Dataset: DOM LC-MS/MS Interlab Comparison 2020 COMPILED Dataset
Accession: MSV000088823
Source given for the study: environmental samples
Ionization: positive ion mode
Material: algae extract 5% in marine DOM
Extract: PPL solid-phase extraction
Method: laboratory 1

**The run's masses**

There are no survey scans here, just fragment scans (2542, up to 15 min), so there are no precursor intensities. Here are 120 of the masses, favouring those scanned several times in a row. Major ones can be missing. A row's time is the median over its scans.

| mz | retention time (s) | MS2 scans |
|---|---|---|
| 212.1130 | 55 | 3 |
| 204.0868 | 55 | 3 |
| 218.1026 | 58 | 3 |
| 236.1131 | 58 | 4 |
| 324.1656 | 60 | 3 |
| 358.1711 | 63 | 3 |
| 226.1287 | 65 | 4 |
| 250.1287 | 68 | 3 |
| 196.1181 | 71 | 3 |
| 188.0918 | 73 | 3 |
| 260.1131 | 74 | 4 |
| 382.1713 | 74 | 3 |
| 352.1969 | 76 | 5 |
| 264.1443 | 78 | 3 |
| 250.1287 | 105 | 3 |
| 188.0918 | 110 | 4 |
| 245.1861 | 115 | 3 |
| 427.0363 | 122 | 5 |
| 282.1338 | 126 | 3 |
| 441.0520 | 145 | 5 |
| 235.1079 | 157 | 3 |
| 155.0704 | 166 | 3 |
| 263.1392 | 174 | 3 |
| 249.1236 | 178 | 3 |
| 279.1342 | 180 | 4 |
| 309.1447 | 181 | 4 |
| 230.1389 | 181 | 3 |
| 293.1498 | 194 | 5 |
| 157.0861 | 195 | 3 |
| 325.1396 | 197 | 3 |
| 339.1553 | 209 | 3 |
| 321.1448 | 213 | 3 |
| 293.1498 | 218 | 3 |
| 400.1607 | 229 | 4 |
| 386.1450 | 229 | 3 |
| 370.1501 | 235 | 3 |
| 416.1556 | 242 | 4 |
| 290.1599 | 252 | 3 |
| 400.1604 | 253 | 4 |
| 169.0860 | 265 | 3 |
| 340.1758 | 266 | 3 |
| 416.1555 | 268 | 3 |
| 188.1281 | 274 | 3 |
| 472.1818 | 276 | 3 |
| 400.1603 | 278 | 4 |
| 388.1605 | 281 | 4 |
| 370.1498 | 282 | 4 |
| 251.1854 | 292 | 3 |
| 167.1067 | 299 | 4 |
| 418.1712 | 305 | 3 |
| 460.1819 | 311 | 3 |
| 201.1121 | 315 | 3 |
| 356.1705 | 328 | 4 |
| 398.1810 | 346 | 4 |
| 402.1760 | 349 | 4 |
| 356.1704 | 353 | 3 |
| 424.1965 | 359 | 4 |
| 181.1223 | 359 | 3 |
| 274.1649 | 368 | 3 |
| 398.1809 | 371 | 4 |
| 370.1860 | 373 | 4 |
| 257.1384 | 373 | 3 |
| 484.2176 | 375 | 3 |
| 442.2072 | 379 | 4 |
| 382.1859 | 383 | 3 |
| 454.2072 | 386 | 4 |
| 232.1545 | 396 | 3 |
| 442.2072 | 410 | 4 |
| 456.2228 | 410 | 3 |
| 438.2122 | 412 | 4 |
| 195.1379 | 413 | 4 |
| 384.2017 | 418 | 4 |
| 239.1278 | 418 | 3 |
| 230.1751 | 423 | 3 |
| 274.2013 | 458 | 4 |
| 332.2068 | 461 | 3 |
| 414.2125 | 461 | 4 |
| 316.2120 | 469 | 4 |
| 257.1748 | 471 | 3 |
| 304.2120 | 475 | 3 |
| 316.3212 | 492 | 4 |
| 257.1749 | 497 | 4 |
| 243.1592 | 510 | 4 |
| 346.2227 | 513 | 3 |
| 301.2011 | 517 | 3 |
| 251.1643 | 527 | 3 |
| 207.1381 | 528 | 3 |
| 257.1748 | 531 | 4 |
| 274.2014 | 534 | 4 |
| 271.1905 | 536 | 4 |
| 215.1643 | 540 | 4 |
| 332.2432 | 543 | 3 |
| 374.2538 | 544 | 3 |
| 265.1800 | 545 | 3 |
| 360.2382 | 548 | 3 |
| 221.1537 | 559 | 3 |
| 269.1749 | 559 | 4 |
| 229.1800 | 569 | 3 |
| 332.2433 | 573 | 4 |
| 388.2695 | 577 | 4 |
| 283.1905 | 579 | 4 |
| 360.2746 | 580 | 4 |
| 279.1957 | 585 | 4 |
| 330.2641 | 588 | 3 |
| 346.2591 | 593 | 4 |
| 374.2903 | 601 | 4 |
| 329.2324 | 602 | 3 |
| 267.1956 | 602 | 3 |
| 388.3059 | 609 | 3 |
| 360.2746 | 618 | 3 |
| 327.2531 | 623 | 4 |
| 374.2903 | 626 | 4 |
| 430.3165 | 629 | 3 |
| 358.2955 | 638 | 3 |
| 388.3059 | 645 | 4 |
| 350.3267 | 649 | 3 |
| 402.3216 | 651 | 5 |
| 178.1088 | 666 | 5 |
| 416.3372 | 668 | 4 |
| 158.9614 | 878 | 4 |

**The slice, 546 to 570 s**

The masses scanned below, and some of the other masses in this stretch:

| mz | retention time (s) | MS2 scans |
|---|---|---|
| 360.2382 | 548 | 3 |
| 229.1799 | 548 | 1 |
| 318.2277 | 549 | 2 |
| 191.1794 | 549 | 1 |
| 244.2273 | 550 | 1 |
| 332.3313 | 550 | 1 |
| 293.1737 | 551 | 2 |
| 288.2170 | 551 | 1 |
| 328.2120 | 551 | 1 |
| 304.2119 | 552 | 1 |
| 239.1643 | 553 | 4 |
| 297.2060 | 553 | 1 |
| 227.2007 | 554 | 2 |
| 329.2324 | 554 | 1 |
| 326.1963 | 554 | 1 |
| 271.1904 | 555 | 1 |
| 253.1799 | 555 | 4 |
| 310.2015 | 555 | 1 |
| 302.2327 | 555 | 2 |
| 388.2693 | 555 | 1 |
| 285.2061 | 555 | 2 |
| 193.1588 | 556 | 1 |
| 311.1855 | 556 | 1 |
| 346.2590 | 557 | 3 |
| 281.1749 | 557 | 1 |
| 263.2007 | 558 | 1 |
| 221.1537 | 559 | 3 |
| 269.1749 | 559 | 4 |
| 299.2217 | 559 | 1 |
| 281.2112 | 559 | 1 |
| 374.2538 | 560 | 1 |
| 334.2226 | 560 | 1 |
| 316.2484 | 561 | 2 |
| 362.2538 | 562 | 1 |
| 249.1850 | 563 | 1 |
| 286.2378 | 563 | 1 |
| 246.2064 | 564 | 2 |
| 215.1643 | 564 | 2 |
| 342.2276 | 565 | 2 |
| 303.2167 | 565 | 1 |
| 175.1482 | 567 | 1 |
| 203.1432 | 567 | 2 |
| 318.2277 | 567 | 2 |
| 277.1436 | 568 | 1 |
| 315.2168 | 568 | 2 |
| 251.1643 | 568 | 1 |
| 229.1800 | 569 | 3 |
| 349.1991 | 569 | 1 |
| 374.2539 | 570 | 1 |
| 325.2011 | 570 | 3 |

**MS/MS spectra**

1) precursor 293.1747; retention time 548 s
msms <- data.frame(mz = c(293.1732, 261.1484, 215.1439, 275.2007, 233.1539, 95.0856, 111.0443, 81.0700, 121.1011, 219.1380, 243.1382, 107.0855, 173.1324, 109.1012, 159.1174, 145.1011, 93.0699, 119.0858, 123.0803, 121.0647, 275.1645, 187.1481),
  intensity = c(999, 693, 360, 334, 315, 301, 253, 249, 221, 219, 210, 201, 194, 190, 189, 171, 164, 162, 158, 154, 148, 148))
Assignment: Mass differences fit H2O to 275.1645, CH4O to 261.1484, C2H4O2 to 233.1539. Fragments with one fitting formula: 121.1011 C9H13+, 111.0443 C6H7O2+, 107.0855 C8H11+, 95.0856 C7H11+, 81.0700 C6H9+.

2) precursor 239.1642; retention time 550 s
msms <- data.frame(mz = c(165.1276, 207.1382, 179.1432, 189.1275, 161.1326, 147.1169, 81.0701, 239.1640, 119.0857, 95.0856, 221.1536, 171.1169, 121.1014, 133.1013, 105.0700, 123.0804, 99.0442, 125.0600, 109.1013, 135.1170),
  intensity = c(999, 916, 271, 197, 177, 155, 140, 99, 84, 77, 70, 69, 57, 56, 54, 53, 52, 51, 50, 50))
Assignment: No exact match. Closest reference: Methyl jasmonate, CCC=CCC1C(=O)CCC1CC(=O)OC ([M+H]+ 225.1485), shifted by +14.0157 (+CH2). (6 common, 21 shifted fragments) Formula C14H22O3, [M+H]+. Likely change: one more CH2 (methylated form or homolog). Treat the relationship as a lead only.

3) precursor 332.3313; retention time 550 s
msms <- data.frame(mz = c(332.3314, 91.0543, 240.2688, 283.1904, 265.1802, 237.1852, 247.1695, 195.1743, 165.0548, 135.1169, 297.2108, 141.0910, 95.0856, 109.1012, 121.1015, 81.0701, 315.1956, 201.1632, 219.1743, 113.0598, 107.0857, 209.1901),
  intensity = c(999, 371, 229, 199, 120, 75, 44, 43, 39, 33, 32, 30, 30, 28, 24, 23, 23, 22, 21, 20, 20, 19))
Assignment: Fragments: 240.2688 C16H34N+, 91.0543 C7H7+. Tentatively Benzyl-dimethyl-tetradecylammonium, CCCCCCCCCCCCCC[N+](C)(C)Cc1ccccc1 or a related isomer (C23H42N, [M]+). (p = 0.63).
Possible structures for C23H42N [M]+ (probability):
  Benzyl-dimethyl-tetradecylammonium, CCCCCCCCCCCCCC[N+](C)(C)Cc1ccccc1, p=0.13
  not listed, p=0.87

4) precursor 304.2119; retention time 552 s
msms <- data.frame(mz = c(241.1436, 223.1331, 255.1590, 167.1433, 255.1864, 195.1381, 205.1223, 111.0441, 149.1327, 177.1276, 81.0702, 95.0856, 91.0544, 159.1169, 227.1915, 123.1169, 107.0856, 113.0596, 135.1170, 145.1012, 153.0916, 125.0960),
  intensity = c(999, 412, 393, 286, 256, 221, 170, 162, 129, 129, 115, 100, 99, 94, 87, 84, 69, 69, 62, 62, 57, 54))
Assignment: Likely formula C15H26O5 ([M+NH4]+, ion C15H30NO5+). (p = 0.96)

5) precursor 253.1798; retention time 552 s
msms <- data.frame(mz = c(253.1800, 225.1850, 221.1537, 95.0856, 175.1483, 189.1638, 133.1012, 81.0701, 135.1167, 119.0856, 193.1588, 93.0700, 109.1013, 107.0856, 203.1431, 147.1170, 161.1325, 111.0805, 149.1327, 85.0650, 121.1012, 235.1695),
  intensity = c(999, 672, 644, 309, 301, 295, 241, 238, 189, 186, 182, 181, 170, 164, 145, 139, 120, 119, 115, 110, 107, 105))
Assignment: Fragments: 225.1850 C14H25O2+, 221.1537 C14H21O2+, 95.0856 C7H11+. Ion formula C15H25O3+; adduct and structure open. (p = 1.00)

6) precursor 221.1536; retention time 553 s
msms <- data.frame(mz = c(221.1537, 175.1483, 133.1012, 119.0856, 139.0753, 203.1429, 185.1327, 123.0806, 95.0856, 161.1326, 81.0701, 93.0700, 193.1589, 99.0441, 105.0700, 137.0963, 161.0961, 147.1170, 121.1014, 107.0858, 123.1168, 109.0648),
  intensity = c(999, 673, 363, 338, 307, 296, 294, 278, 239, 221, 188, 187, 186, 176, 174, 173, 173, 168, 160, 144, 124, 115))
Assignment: Ion formula C14H21O2+; adduct and structure open. (p = 0.99)

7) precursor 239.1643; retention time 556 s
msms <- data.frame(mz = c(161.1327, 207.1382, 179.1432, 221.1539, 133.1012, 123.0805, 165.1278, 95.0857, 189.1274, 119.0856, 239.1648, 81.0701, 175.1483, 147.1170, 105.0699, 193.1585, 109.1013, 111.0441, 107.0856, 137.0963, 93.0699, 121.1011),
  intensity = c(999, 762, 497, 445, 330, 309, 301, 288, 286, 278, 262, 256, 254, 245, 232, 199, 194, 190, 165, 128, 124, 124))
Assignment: Peaks explained: 207.1382 C13H19O2+, 179.1432 C12H19O+, 161.1327 C12H17+. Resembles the [M+H]+ spectrum of Methyl jasmonate (CCC=CCC1C(=O)CCC1CC(=O)OC, m/z 225.1485); the precursor differs by +CH2. (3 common, 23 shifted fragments) Likely C14H22O3, observed as [M+H]+. The scaffold is a hypothesis.

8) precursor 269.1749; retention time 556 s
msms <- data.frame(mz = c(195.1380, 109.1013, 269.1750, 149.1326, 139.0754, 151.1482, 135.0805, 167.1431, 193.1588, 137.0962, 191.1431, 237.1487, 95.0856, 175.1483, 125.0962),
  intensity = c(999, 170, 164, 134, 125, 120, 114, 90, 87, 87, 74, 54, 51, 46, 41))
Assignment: Fragment formulas: 195.1380 C12H19O2+, 151.1482 C11H19+, 149.1326 C11H17+, 139.0754 C8H11O2+, 135.0805 C9H11O+, 109.1013 C8H13+. Ion formula C15H25O4+; adduct and structure open. (p = 1.00)

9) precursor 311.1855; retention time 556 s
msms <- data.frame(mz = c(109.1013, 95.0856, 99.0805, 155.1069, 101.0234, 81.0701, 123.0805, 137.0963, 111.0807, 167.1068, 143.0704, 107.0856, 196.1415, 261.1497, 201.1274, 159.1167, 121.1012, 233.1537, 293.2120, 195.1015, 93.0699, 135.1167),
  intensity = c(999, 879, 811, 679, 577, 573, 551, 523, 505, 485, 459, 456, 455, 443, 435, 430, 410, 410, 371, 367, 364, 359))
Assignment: Tentative composition C17H27O5+. (p = 0.85).
Possible structures for C17H26O5 [M+H]+ (probability):
  Botrydial, CC(=O)OC1CC(C)C(C=O)C2(O)C1C(C)(C)CC2(C)C=O, p=0.31
  3-Hydroxy-6,8-dimethoxy-7(11)-eremophilen-12,8-olide, COC1C2=C(C)C(=O)OC2(OC)CC2CCC(O)C(C)C21C, p=0.04
  COC1C2=C(C)C(=O)OC2(OC)CC2(O)CCCC(C)C12C, p=0.04
  not listed, p=0.61

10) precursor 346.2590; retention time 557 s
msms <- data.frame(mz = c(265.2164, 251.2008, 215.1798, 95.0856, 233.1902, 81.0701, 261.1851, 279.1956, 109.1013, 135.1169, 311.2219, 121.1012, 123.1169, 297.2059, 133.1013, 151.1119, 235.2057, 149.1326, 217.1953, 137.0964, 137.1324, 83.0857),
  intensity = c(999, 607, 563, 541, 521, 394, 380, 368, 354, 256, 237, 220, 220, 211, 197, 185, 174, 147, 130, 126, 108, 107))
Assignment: Peaks explained: 265.2164 C17H29O2+, 251.2008 C16H27O2+, 233.1902 C16H25O+, 215.1798 C16H23+, 95.0856 C7H11+, 81.0701 C6H9+. Ion formula C18H36NO5+; adduct and structure open. (p = 1.00)

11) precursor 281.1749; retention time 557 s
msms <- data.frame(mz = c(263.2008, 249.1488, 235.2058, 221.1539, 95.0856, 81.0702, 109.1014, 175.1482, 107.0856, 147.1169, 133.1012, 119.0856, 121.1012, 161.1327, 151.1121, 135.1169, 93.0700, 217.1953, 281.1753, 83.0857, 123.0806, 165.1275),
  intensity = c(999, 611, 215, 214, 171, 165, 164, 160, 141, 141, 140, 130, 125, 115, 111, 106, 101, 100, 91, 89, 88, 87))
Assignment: Mass differences fit CH4O to 249.1488, C2H4O2 to 221.1539, C6H10O4 to 135.1169. Fragments: 249.1488 C15H21O3+, 221.1539 C14H21O2+, 95.0856 C7H11+, 81.0702 C6H9+. Ion formula C16H25O4+; adduct and structure open. May be an in-source fragment. (p = 1.00)

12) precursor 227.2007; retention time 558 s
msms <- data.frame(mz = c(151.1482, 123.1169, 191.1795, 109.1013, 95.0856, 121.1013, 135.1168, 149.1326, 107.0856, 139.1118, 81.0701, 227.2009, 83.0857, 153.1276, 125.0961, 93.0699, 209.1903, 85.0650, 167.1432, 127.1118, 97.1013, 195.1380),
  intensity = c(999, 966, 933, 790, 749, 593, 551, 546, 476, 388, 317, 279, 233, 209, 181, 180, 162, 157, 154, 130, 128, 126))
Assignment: Ion formula C14H27O2+; adduct and structure open. (p = 1.00)

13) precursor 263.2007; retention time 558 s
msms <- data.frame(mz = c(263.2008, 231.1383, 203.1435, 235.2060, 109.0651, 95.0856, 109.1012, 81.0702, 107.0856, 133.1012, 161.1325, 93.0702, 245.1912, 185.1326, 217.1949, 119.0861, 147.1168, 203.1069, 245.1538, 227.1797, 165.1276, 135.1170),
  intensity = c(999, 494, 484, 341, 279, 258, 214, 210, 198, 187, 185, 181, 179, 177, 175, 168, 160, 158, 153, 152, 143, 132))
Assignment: Mass differences fit H2O to 245.1912, CO to 235.2060, 2 H2O to 227.1797, CH2O2 to 217.1949. Fragments: 235.2060 C16H27O+, 203.1435 C14H19O+, 109.1012 C8H13+, 109.0651 C7H9O+, 95.0856 C7H11+, 81.0702 C6H9+. Ion formula C17H27O2+; adduct and structure open. May be an in-source fragment. (p = 1.00)

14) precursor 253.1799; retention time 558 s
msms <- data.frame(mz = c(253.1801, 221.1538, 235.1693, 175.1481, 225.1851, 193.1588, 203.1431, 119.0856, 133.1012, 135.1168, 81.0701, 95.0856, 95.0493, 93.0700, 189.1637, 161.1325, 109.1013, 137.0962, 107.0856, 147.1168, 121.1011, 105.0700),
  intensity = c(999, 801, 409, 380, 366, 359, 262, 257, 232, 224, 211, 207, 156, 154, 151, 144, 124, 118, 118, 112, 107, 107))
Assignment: Ion formula C15H25O3+; adduct and structure open. (p = 1.00)

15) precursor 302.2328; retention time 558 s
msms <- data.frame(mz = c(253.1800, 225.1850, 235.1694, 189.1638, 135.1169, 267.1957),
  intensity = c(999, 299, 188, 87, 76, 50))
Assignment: Fragment formulas: 253.1800 C15H25O3+, 235.1694 C15H23O2+, 225.1850 C14H25O2+. Ion formula C16H32NO4+; adduct and structure open. (p = 1.00)

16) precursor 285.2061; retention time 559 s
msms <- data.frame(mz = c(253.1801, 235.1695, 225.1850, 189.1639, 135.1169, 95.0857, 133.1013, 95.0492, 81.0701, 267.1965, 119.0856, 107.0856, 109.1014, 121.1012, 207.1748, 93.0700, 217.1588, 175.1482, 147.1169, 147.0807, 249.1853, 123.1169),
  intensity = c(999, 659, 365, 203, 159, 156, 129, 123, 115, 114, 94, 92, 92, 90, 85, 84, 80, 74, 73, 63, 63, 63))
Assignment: Likely formula C16H28O4 ([M+H]+, ion C16H29O4+). (p = 0.94)

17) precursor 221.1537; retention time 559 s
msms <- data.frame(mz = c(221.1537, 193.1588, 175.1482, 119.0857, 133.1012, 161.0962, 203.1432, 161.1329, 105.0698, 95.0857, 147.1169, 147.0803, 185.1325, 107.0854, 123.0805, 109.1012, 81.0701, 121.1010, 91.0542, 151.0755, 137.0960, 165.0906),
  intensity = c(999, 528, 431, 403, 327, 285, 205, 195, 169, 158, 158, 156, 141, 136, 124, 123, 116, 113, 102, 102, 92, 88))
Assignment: Fragments: 203.1432 C14H19O+, 193.1588 C13H21O+, 175.1482 C13H19+, 161.0962 C11H13O+, 133.1012 C10H13+, 119.0857 C9H11+. Ion formula C14H21O2+; adduct and structure open. (p = 1.00)

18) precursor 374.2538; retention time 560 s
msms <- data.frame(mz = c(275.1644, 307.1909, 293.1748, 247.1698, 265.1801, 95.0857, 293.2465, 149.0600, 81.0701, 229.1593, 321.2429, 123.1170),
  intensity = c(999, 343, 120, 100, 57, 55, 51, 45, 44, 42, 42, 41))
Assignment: Likely formula C19H32O6 ([M+NH4]+, ion C19H36NO6+). (p = 0.96)

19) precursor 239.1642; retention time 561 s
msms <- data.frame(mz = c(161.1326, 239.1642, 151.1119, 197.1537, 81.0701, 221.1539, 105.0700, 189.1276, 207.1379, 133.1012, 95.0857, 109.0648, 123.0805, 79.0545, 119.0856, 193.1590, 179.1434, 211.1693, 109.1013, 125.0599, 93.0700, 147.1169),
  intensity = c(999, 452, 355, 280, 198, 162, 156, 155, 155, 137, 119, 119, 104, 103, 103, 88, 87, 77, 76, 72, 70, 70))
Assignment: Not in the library, but it fragments like Methyl jasmonate (CCC=CCC1C(=O)CCC1CC(=O)OC) offset by +14.0157 = +CH2. (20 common, 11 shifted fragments) Formula C14H22O3, [M+H]+. The scaffold is a hypothesis.

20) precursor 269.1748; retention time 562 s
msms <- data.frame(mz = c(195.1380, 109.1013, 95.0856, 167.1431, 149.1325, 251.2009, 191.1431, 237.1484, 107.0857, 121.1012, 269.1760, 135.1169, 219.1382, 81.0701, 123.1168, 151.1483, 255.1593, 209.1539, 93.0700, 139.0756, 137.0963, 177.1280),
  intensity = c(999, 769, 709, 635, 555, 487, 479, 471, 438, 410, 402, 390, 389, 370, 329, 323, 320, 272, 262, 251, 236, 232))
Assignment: Ion formula C15H25O4+; adduct and structure open. (p = 1.00)

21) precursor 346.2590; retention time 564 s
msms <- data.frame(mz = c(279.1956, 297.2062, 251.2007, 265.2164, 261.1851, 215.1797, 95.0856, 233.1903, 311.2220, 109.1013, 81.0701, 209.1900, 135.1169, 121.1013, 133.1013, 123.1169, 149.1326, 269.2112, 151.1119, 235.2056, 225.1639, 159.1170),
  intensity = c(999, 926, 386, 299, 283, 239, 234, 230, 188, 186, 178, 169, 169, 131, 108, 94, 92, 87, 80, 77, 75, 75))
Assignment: Assigned product ions: 297.2062 C17H29O4+, 279.1956 C17H27O3+, 265.2164 C17H29O2+, 261.1851 C17H25O2+, 251.2007 C16H27O2+, 215.1797 C16H23+. Ion formula C18H36NO5+; adduct and structure open. (p = 1.00)

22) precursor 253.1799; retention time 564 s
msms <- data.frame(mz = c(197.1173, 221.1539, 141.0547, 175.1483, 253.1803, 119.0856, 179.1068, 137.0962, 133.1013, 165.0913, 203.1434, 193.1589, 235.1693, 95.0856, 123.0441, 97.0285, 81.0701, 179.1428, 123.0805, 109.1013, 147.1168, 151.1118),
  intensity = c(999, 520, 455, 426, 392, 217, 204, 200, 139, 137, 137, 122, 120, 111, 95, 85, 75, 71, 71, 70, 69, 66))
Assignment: Ion formula C15H25O3+; adduct and structure open. (p = 1.00)

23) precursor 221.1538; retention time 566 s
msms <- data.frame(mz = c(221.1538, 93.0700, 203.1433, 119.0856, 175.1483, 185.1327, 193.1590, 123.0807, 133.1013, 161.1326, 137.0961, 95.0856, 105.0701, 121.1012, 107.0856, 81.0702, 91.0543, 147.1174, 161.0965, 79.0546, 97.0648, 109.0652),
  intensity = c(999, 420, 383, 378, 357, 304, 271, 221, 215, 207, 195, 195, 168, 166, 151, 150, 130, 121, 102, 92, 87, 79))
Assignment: Ion formula C14H21O2+; adduct and structure open. (p = 1.00)

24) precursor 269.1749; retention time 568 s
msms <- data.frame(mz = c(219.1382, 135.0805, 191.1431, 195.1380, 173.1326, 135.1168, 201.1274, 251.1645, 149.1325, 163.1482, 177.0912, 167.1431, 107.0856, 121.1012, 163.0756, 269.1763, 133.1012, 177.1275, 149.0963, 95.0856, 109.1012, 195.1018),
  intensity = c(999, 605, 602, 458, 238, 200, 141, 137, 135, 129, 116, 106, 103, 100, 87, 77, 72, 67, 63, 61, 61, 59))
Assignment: Ion formula C15H25O4+; adduct and structure open. (p = 1.00)

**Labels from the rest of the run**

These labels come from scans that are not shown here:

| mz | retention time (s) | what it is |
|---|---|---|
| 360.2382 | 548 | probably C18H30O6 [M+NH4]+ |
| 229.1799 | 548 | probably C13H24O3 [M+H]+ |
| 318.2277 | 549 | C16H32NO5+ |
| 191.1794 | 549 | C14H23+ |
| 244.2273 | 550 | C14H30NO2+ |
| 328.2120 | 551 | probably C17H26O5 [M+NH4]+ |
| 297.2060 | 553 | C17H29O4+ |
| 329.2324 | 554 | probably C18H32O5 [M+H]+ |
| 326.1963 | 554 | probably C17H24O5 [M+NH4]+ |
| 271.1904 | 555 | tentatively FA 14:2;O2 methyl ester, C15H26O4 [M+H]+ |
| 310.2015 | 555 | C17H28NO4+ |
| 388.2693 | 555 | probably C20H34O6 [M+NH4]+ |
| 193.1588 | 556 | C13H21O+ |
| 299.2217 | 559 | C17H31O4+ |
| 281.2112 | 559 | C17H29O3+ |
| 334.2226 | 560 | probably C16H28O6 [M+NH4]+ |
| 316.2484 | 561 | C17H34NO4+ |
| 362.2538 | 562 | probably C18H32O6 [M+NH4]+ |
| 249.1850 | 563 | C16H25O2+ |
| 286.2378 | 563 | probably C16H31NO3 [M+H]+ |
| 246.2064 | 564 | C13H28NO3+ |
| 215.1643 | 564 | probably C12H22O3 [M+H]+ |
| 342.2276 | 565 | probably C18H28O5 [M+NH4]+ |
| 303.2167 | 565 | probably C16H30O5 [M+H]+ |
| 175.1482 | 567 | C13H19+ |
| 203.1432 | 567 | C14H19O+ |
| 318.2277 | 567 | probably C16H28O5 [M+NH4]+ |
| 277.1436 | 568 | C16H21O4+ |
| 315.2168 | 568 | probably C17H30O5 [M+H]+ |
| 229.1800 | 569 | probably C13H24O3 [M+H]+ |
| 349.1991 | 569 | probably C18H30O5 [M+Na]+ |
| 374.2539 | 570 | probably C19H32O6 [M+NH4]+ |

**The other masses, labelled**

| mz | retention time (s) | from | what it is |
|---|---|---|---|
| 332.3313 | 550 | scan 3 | tentatively Benzyl-dimethyl-tetradecylammonium or an isomer, C23H42N [M]+, usually a lab contaminant |
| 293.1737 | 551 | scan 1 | unassigned |
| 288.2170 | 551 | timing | probably [M+NH4]+ of the molecule that gives 271.1904 (tentatively FA 14:2;O2 methyl ester) |
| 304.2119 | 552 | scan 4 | probably C15H26O5 [M+NH4]+ |
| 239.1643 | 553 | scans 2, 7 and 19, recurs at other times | probably C14H22O3 [M+H]+ (perhaps background, or a peak's tail) |
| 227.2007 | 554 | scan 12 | C14H27O2+ |
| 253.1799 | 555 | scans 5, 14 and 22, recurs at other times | C15H25O3+ (perhaps background, or a peak's tail) |
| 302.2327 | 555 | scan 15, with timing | probably [M+NH4]+ of the molecule that gives 285.2061 (C16H28O4) |
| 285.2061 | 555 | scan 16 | probably C16H28O4 [M+H]+ |
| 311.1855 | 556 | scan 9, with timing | probably [M+H]+ of the molecule that gives 328.2120 (C17H26O5) |
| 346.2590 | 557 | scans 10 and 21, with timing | probably [M+NH4]+ of the molecule that gives 329.2324 (C18H32O5) |
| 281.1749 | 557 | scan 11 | C16H25O4+ |
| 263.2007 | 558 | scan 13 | C17H27O2+ |
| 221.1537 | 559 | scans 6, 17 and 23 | C14H21O2+ |
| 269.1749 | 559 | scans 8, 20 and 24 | C15H25O4+ |
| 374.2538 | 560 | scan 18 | probably C19H32O6 [M+NH4]+ |
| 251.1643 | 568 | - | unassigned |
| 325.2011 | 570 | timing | probably [M+H]+ of the molecule that gives 342.2276 (C18H28O5) |

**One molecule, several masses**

- At 551 s, 2 masses probably come from one molecule, C17H26O5: 328.2120 [M+NH4]+ and 311.1855 [M+H]+.
- At 554 s, 2 masses probably come from one molecule, C18H32O5: 329.2324 [M+H]+ and 346.2590 [M+NH4]+.
- At 555 s, 2 masses probably come from one molecule, tentatively FA 14:2;O2 methyl ester (C15H26O4): 271.1904 [M+H]+ and 288.2170 [M+NH4]+.
- At 555 s, 2 masses probably come from one molecule, C16H28O4: 285.2061 [M+H]+ and 302.2327 [M+NH4]+.
- At 565 s, 2 masses probably come from one molecule, C18H28O5: 342.2276 [M+NH4]+ and 325.2011 [M+H]+.